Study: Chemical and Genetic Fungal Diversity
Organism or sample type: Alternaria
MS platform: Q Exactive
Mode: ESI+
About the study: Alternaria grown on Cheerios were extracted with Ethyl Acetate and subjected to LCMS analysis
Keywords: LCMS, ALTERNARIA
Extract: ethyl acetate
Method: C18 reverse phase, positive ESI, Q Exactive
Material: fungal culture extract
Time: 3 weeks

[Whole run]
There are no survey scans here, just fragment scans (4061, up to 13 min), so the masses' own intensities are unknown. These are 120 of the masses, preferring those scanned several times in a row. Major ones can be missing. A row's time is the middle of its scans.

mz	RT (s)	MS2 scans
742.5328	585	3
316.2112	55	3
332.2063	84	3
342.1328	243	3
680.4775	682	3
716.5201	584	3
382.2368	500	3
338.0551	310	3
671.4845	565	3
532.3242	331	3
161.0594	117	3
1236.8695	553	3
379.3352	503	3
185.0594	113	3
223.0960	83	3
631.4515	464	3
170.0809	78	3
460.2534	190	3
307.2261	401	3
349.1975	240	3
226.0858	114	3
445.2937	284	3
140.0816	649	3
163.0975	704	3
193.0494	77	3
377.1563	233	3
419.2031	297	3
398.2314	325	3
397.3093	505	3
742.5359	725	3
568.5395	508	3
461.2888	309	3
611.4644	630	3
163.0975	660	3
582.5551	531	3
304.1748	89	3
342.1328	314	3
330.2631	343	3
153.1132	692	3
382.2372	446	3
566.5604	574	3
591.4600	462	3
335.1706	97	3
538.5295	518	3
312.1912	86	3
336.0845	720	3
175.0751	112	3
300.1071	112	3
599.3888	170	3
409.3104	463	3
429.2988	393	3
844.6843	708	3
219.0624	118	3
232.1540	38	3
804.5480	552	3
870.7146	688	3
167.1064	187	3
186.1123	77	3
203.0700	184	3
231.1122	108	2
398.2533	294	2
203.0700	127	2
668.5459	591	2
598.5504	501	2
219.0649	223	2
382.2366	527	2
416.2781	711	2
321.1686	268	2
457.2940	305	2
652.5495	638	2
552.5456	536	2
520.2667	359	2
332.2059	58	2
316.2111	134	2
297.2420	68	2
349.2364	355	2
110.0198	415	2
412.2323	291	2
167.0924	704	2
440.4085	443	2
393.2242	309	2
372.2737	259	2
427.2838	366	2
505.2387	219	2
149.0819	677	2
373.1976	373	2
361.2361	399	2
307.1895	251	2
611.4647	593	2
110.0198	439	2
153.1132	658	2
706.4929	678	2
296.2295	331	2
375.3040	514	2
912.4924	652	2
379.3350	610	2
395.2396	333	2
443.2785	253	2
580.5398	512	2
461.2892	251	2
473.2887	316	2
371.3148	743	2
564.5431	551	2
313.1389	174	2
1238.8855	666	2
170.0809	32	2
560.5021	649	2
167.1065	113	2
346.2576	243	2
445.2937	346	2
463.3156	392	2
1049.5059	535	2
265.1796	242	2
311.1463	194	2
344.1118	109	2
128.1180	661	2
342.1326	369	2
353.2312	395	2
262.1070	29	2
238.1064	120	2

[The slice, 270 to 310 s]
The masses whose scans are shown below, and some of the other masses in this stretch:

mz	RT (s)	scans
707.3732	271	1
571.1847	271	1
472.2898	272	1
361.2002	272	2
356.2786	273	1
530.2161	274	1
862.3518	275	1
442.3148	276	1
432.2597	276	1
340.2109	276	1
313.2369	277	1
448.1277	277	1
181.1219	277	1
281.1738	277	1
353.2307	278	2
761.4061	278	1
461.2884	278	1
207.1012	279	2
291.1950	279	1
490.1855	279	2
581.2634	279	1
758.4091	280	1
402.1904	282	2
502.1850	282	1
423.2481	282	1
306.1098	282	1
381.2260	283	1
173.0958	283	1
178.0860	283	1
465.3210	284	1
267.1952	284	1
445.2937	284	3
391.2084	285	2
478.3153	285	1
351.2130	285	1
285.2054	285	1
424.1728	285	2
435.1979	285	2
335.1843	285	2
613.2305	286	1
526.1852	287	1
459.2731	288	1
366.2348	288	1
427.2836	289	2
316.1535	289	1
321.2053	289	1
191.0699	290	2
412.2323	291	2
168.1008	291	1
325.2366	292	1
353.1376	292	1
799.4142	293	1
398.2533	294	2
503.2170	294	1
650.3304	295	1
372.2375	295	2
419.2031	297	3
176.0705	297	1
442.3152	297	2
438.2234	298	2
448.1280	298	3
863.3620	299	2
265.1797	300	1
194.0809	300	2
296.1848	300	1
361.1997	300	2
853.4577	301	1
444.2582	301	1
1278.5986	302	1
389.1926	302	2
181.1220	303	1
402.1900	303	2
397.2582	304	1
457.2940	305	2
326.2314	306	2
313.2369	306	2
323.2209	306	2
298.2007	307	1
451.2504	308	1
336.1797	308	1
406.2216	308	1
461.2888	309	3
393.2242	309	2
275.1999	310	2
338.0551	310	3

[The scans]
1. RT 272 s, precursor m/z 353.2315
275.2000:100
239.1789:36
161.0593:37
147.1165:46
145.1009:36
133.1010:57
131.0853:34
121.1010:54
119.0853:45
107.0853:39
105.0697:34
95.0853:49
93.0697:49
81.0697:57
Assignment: Likely formula C20H32O5 ([M+H]+, ion C20H33O5+). Estimated probability 0.74.
Assigned peaks: 275.2000 C18H27O2+ (C2H6O3 lost) | 239.1789 C18H23+ | 161.0593 C10H9O2+ | 147.1165 C11H15+ | 145.1009 C11H13+ | 133.1010 C10H13+ | 131.0853 C10H11+ | 119.0853 C9H11+ | 107.0853 C8H11+ | 105.0697 C8H9+ | 95.0853 C7H11+ | 93.0697 C7H9+ | 81.0697 C6H9+

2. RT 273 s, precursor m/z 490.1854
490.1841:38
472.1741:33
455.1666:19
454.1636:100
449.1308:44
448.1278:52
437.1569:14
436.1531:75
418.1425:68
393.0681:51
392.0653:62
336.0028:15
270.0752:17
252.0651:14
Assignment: Likely calcium adduct ion: CaC16H38N2O10S+. Estimated probability 0.59.

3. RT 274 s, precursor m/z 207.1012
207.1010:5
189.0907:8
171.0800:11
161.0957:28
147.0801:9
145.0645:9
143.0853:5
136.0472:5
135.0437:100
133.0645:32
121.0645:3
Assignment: Composition C12H15O3+; not identified further. Estimated probability 1.00.
Assigned peaks: 207.1010 precursor | 189.0907 C12H13O2+ (H2O lost) | 171.0800 C12H11O+ (2 H2O lost) | 161.0957 C11H13O+ (CH2O2 lost) | 147.0801 C10H11O+ (C2H4O2 lost) | 145.0645 C10H9O+ (C2H6O2 lost) | 143.0853 C11H11+ (CH2O2 + H2O lost) | 135.0437 C8H7O2+ (C4H8O lost) | 133.0645 C9H9O+ (C3H6O2 lost)

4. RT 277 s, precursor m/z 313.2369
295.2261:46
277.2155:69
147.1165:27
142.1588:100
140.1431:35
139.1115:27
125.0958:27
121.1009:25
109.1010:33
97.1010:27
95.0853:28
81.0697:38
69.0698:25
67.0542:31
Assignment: Likely formula C18H32O4 ([M+H]+, ion C18H33O4+). Estimated probability 0.74.
Assigned peaks: 295.2261 C18H31O3+ (H2O lost) | 277.2155 C18H29O2+ (2 H2O lost) | 147.1165 C11H15+ | 139.1115 C9H15O+ | 125.0958 C8H13O+ | 109.1010 C8H13+ | 97.1010 C7H13+ | 95.0853 C7H11+ | 81.0697 C6H9+ | 69.0698 C5H9+ | 67.0542 C5H7+

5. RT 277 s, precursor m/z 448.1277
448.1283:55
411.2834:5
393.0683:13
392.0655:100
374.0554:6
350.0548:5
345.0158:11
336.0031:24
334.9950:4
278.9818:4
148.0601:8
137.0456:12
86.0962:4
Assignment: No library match. Candidate ion formulas, none certain: C19H22N5O6S+, score 0.39; C19H28ClNO7P+, score 0.09. Mass differences fit C4H8 to 392.0655. Fragments with one fitting formula: 148.0601 C5H10NO4+, 137.0456 C5H5N4O+.

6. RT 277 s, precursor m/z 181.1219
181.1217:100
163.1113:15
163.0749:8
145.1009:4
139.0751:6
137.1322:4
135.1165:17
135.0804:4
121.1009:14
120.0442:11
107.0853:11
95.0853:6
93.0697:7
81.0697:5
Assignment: [M+H]+ of C11H16O2; best candidate, uncertain: Dihydroactinidiolide, CC1(C)CCCC2(C)OC(=O)C=C12. Estimated probability 0.58.
Structure candidates for C11H16O2 [M+H]+, most likely first: Dihydroactinidiolide, CC1(C)CCCC2(C)OC(=O)C=C12 (0.58) | 7E,10-undecadien-4-olide, C=CCC=CCCC1CCC(=O)O1 (0.07) | 3a-propan-2-yl-3,4,5,7a-tetrahydro-1-benzofuran-2-one, CC(C)C12CCC=CC1OC(=O)C2 (0.05) | something else (0.30)
Assigned peaks: 181.1217 precursor | 163.1113 C11H15O+ (H2O lost) | 145.1009 C11H13+ (2 H2O lost) | 139.0751 C8H11O2+ (C3H6 lost) | 137.1322 C10H17+ (CO2 lost) | 135.1165 C10H15+ (CH2O2 lost) | 135.0804 C9H11O+ (C2H6O lost) | 107.0853 C8H11+ (C3H6O2 lost) | 95.0853 C7H11+ (C4H6O2 lost) | 93.0697 C7H9+ (C4H8O2 lost) | 81.0697 C6H9+

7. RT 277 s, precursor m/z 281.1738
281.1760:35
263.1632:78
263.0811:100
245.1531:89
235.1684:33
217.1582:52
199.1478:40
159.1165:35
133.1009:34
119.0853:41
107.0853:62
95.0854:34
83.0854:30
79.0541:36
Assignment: Likely CC1CCCC=CC2CC(O)CC2C(O)C=CC(=O)O1 (C16H24O4, [M+H]+). Estimated probability 0.78.
Structure candidates for C16H24O4 [M+H]+, most likely first: CC1CCCC=CC2CC(O)CC2C(O)C=CC(=O)O1 (0.78) | something else (0.22)
Assigned peaks: 281.1760 precursor | 263.1632 C16H23O3+ (H2O lost) | 245.1531 C16H21O2+ (2 H2O lost) | 235.1684 C15H23O2+ (CH2O2 lost) | 217.1582 C15H21O+ (CH2O2 + H2O lost) | 199.1478 C15H19+ | 159.1165 C12H15+ | 133.1009 C10H13+ | 119.0853 C9H11+ | 107.0853 C8H11+ | 95.0854 C7H11+ | 83.0854 C6H11+ | 79.0541 C6H7+

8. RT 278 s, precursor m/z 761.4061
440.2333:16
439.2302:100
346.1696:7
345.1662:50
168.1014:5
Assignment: [M+Na]+ of C39H62O13; a weak lead is CC1OC(OC2C(OC3CCC4(C)C(=CCC5C4CCC4(C)C5CC5OC6(CCC(CO)CO6)C(C)C54)C3)OC(CO)C(O)C2O)C(O)C(O)C1O or something close to it. Estimated probability 0.52. Class: Steroids and steroid derivatives. This ion alone may not settle the call.
Assigned peaks: 439.2302 C21H36NaO8+ | 345.1662 C18H26NaO5+

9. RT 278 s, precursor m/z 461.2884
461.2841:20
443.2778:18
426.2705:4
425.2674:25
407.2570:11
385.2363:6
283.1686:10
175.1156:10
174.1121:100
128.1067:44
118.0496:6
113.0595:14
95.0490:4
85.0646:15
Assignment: Composition C27H41O6+; not identified further. This scan alone may not settle the call. Some main peaks are unassigned, so the spectrum may be mixed.

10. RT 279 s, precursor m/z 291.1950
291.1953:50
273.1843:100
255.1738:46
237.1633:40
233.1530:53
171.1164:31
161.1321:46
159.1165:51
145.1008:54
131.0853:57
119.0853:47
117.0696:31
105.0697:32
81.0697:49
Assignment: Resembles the [M+H]+ spectrum of parthenolide (C=C1C(=O)OC2C1CCC(C)=CCCC1(C)OC21, m/z 249.1485); the precursor differs by +C3H6. 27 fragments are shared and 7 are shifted. That gives C18H26O3 ([M+H]+). The scaffold is a hypothesis.
Assigned peaks: 291.1953 precursor | 273.1843 C18H25O2+ (H2O lost) | 255.1738 C18H23O+ (2 H2O lost) | 237.1633 C18H21+ (3 H2O lost) | 233.1530 C15H21O2+ (C3H6O lost) | 171.1164 C13H15+ | 161.1321 C12H17+ | 159.1165 C12H15+ | 145.1008 C11H13+ | 131.0853 C10H11+ | 119.0853 C9H11+ | 117.0696 C9H9+ | 105.0697 C8H9+ | 81.0697 C6H9+

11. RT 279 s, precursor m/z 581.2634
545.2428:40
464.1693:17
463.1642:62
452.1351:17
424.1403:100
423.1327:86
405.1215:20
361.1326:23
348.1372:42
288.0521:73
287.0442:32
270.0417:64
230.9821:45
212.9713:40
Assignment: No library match. Formula: undetermined. Mass differences fit 2 H2O to 545.2428.

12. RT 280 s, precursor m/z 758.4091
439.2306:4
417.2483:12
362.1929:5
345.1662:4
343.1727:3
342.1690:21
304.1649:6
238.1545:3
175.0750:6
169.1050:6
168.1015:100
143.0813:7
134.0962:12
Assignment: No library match. Formula: undetermined. Fragments with one fitting formula: 143.0813 C6H11N2O2+, 134.0962 C9H12N+.

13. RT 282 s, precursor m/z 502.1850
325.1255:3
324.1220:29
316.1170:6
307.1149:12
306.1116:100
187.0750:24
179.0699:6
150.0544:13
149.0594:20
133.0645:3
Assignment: Tentative composition C29H28NO7+. Estimated probability 0.65.
Assigned peaks: 324.1220 C19H18NO4+ | 316.1170 C17H18NO5+ | 306.1116 C19H16NO3+ | 187.0750 C12H11O2+ | 179.0699 C10H11O3+ | 150.0544 C8H8NO2+ | 149.0594 C9H9O2+

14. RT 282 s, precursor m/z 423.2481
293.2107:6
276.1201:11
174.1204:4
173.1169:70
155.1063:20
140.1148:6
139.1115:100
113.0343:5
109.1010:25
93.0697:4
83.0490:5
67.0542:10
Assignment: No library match. Formula: undetermined. Fragments with one fitting formula: 173.1169 C9H17O3+, 155.1063 C9H15O2+, 139.1115 C9H15O+, 109.1010 C8H13+, 83.0490 C5H7O+, 67.0542 C5H7+.

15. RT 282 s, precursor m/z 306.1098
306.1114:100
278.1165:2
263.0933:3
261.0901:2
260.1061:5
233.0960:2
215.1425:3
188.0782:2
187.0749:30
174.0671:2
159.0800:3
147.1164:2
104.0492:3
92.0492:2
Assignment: Tentative composition C19H16NO3+. Estimated probability 0.79.
Assigned peaks: 306.1114 precursor | 278.1165 C18H16NO2+ (CO lost) | 263.0933 C17H13NO2+• | 261.0901 C18H13O2+ (CH3NO lost) | 260.1061 C18H14NO+ (CH2O2 lost) | 233.0960 C17H13O+ (C2H3NO2 lost) | 187.0749 C12H11O2+ | 159.0800 C11H11O+ | 104.0492 C7H6N+ | 92.0492 C6H6N+

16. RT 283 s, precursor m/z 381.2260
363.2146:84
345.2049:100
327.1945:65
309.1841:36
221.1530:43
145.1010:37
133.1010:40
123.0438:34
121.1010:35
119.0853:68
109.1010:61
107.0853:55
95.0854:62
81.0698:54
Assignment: Likely formula C21H32O6 ([M+H]+, ion C21H33O6+). Estimated probability 0.79.
Assigned peaks: 345.2049 C21H29O4+ (2 H2O lost) | 327.1945 C21H27O3+ (3 H2O lost) | 309.1841 C21H25O2+ | 221.1530 C14H21O2+ | 145.1010 C11H13+ | 133.1010 C10H13+ | 123.0438 C7H7O2+ | 119.0853 C9H11+ | 109.1010 C8H13+ | 107.0853 C8H11+ | 95.0854 C7H11+ | 81.0698 C6H9+

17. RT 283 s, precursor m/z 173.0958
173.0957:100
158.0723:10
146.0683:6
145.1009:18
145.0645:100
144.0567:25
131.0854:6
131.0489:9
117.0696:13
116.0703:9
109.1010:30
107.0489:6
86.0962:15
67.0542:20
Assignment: The ion is best explained as C12H13O+.
Assigned peaks: 173.0957 precursor | 145.1009 C11H13+ (CO lost) | 145.0645 C10H9O+ (C2H4 lost) | 144.0567 C10H8O+• | 131.0854 C10H11+ (C2H2O lost) | 131.0489 C9H7O+ (C3H6 lost) | 117.0696 C9H9+ (C3H4O lost) | 107.0489 C7H7O+ (C5H6 lost) | 67.0542 C5H7+

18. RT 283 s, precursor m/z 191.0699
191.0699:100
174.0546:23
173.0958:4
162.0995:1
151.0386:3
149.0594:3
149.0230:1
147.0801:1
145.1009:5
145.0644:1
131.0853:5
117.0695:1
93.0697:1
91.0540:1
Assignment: Composition C11H11O3+; not identified further. This scan alone may not settle the call.

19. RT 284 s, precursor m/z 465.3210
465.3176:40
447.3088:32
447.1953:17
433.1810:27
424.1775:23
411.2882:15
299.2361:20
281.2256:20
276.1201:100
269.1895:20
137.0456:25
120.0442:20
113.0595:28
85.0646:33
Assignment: Composition C27H45O6+; not identified further. This scan alone may not settle the call.

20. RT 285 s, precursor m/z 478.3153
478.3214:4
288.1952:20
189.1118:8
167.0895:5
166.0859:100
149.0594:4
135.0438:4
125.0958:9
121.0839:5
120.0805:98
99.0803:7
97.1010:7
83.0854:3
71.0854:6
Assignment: Tentative composition C27H44NO6+. Estimated probability 0.85. Class: Carboxylic acids and derivatives.
Assigned peaks: 288.1952 C18H26NO2+ | 189.1118 C9H17O4+ | 166.0859 C9H12NO2+ | 149.0594 C9H9O2+ | 125.0958 C8H13O+ | 120.0805 C8H10N+ | 99.0803 C6H11O+ | 97.1010 C7H13+ | 71.0854 C5H11+

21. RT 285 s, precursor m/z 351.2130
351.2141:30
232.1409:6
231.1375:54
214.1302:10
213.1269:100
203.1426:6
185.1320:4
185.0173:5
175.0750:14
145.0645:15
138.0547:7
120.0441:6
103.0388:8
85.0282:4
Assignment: Likely formula C18H32O5 ([M+Na]+, ion C18H32NaO5+). This scan alone may not settle the call. Estimated probability 0.75.
Assigned peaks: 351.2141 precursor | 231.1375 C15H19O2+ | 213.1269 C15H17O+ | 175.0750 C11H11O2+ | 145.0645 C10H9O+ | 103.0388 C4H7O3+

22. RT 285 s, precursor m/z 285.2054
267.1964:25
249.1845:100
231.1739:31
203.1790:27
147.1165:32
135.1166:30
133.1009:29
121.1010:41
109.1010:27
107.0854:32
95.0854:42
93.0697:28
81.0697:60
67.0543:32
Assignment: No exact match. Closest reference: Prostaglandin D1 Alcohol, CCCCCC(O)C=CC1C(=O)CC(O)C1CCCCCCCO ([M+H]+ 341.2686), shifted by -56.0626 (-C4H8). 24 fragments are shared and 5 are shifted. That gives C16H28O4 ([M+H]+). The formula is firmer than the structure.
Assigned peaks: 249.1845 C16H25O2+ (2 H2O lost) | 231.1739 C16H23O+ (3 H2O lost) | 147.1165 C11H15+ | 135.1166 C10H15+ | 133.1009 C10H13+ | 109.1010 C8H13+ | 107.0854 C8H11+ | 95.0854 C7H11+ | 93.0697 C7H9+ | 81.0697 C6H9+ | 67.0543 C5H7+

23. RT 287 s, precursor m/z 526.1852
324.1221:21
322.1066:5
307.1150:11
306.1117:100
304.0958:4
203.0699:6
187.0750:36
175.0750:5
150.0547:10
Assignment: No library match. Candidate ion formulas, none certain: C23H32N3O9S+, score 0.09.

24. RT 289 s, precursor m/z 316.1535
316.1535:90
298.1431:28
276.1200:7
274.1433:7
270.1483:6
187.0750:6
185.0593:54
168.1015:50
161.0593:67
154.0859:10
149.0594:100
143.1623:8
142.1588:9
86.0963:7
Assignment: Likely formula C18H21NO4 ([M+H]+, ion C18H22NO4+). Estimated probability 0.85.
Assigned peaks: 316.1535 precursor | 298.1431 C18H20NO3+ (H2O lost) | 274.1433 C16H20NO3+ (C2H2O lost) | 270.1483 C17H20NO2+ (CH2O2 lost) | 187.0750 C12H11O2+ | 185.0593 C12H9O2+ | 168.1015 C9H14NO2+ | 161.0593 C10H9O2+ | 154.0859 C8H12NO2+ | 149.0594 C9H9O2+ | 86.0963 C5H12N+

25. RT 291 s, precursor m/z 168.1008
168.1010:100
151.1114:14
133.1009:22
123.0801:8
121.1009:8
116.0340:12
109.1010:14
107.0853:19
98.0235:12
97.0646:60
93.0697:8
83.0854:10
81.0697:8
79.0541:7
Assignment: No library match. Formula: undetermined. Mass differences fit CH3NO to 123.0801, C2H5NO2 to 93.0697. Fragments with one fitting formula: 123.0801 C8H11O+, 109.1010 C8H13+, 107.0853 C8H11+, 98.0235 C4H4NO2+, 97.0646 C6H9O+, 93.0697 C7H9+, 83.0854 C6H11+, 81.0697 C6H9+, 79.0541 C6H7+.

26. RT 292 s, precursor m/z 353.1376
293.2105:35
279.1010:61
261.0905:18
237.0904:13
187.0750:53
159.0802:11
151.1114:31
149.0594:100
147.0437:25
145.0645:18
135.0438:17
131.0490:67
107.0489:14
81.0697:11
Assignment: Composition C21H21O5+; not identified further. Estimated probability 0.99.
Assigned peaks: 279.1010 C18H15O3+ (C3H6O2 lost) | 261.0905 C18H13O2+ (C3H8O3 lost) | 237.0904 C16H13O2+ | 187.0750 C12H11O2+ | 159.0802 C11H11O+ | 151.1114 C10H15O+ | 149.0594 C9H9O2+ | 147.0437 C9H7O2+ | 145.0645 C10H9O+ | 135.0438 C8H7O2+ | 131.0490 C9H7O+ | 107.0489 C7H7O+ | 81.0697 C6H9+

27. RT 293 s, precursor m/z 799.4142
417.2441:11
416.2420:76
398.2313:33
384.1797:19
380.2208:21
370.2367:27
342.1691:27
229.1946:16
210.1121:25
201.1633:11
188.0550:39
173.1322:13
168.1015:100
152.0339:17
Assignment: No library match. Formula: undetermined. Fragments with one fitting formula: 173.1322 C13H17+.

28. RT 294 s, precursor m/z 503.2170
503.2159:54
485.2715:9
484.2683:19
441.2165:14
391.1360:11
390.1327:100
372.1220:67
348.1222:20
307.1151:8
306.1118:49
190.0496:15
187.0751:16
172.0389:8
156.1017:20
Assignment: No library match. Candidate ion formulas, none certain: C29H31N2O6+, score 0.82; C21H35N4O8S+, score 0.17. Top candidate: [M+H]+ of C29H30N2O6. Under C29H31N2O6+: assigned product ions: 441.2165 C28H29N2O3+, 390.1327 C23H20NO5+, 372.1220 C23H18NO4+, 348.1222 C21H18NO4+, 306.1118 C19H16NO3+, 190.0496 C10H8NO3+, 187.0751 C12H11O2+, 172.0389 C10H6NO2+, 156.1017 C8H14NO2+.

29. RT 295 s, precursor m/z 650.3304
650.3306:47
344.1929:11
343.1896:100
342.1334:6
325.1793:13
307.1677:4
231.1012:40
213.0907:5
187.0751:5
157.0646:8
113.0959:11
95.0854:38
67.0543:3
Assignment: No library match. Formula: undetermined. Fragments with one fitting formula: 113.0959 C7H13O+, 95.0854 C7H11+.

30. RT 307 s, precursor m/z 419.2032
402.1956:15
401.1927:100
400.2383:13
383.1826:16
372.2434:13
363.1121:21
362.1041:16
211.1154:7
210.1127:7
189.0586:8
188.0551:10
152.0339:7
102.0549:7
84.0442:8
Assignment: Likely formula C21H32O7 ([M+Na]+, ion C21H32NaO7+). Estimated probability 0.90.
Assigned peaks: 401.1927 C21H30NaO6+ (H2O lost)

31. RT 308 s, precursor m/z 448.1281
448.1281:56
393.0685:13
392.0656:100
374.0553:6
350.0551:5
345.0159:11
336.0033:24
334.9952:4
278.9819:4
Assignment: Likely metal adduct ion. Estimated probability 0.50.

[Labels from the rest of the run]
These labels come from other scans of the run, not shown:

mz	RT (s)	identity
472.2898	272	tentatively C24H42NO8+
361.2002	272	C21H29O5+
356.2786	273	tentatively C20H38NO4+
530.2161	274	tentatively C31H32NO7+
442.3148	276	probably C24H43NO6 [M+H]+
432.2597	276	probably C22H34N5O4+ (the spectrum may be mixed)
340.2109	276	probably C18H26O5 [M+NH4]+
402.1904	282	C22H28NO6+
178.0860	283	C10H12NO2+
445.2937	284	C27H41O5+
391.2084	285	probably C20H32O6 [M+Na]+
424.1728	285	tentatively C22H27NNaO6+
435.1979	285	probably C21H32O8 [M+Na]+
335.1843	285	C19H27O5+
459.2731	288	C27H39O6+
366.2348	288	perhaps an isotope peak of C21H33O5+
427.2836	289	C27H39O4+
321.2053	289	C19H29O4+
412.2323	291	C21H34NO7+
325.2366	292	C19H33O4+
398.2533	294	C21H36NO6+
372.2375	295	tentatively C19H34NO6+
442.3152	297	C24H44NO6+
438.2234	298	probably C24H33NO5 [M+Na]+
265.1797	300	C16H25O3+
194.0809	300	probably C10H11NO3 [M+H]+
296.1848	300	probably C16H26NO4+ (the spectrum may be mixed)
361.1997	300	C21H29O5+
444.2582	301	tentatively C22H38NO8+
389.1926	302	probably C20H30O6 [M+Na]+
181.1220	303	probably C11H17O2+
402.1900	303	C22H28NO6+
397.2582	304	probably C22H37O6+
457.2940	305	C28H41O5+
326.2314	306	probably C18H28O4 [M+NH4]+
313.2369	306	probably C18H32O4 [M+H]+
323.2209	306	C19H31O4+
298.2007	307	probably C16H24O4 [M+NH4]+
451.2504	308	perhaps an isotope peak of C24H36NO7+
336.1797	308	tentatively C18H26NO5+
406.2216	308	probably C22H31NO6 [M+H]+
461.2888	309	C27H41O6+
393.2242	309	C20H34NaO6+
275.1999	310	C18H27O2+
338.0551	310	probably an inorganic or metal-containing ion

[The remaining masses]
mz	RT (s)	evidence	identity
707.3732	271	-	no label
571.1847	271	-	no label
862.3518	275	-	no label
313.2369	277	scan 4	probably C18H32O4 [M+H]+
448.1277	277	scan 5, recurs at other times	no label (perhaps background, or a peak's tail)
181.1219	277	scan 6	tentatively Dihydroactinidiolide, C11H16O2 [M+H]+
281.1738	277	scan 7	likely CC1CCCC=CC2CC(O)CC2C(O)C=CC(=O)O1, C16H24O4 [M+H]+
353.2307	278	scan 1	probably C20H32O5 [M+H]+
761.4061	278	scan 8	tentatively CC1OC(OC2C(OC3CCC4(C)C(=CCC5C4CCC4(C)C5CC5OC6(CCC(CO)CO6)C(C)C54)C3)OC(CO)C(O)C2O)C(O)C(O)C1O or an isomer, C39H62O13 [M+Na]+
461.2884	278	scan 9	probably C27H41O6+ (the spectrum may be mixed)
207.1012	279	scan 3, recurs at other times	C12H15O3+ (perhaps background, or a peak's tail)
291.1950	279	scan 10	probably C18H26O3 [M+H]+
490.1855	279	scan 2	probably a calcium adduct ion
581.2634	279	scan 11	no label
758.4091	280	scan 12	no label
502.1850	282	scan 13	tentatively C29H28NO7+
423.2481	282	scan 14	no label
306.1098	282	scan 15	tentatively C19H16NO3+
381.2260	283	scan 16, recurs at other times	probably C21H32O6 [M+H]+ (perhaps background, or a peak's tail)
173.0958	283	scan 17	C12H13O+
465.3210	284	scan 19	probably C27H45O6+
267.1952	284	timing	probably [M+H-H2O]+ of the molecule that gives 285.2054 (C16H28O4)
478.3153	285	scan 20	tentatively C27H44NO6+
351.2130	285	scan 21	probably C18H32O5 [M+Na]+
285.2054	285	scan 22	probably C16H28O4 [M+H]+
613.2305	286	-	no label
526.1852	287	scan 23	no label
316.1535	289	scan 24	probably C18H21NO4 [M+H]+
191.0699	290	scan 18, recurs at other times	probably C11H11O3+ (perhaps background, or a peak's tail)
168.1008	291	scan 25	no label
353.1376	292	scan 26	C21H21O5+
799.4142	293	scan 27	no label
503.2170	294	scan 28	no label
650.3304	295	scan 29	no label
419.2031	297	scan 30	probably C21H32O7 [M+Na]+
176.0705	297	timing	probably [M+H-H2O]+ of the molecule that gives 194.0809 (C10H11NO3)
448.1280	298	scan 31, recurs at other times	probably a metal adduct ion (perhaps background, or a peak's tail)
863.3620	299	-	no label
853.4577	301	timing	probably [2M+Na]+ of the molecule that gives 438.2234 (C24H33NO5)
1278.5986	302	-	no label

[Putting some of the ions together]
- At 285 s, 2 masses probably come from one molecule, C16H28O4: 285.2054 [M+H]+ and 267.1952 [M+H-H2O]+.
- At 298 s, 2 masses probably come from one molecule, C24H33NO5: 438.2234 [M+Na]+ and 853.4577 [2M+Na]+.
- At 300 s, 2 masses probably come from one molecule, C10H11NO3: 194.0809 [M+H]+ and 176.0705 [M+H-H2O]+.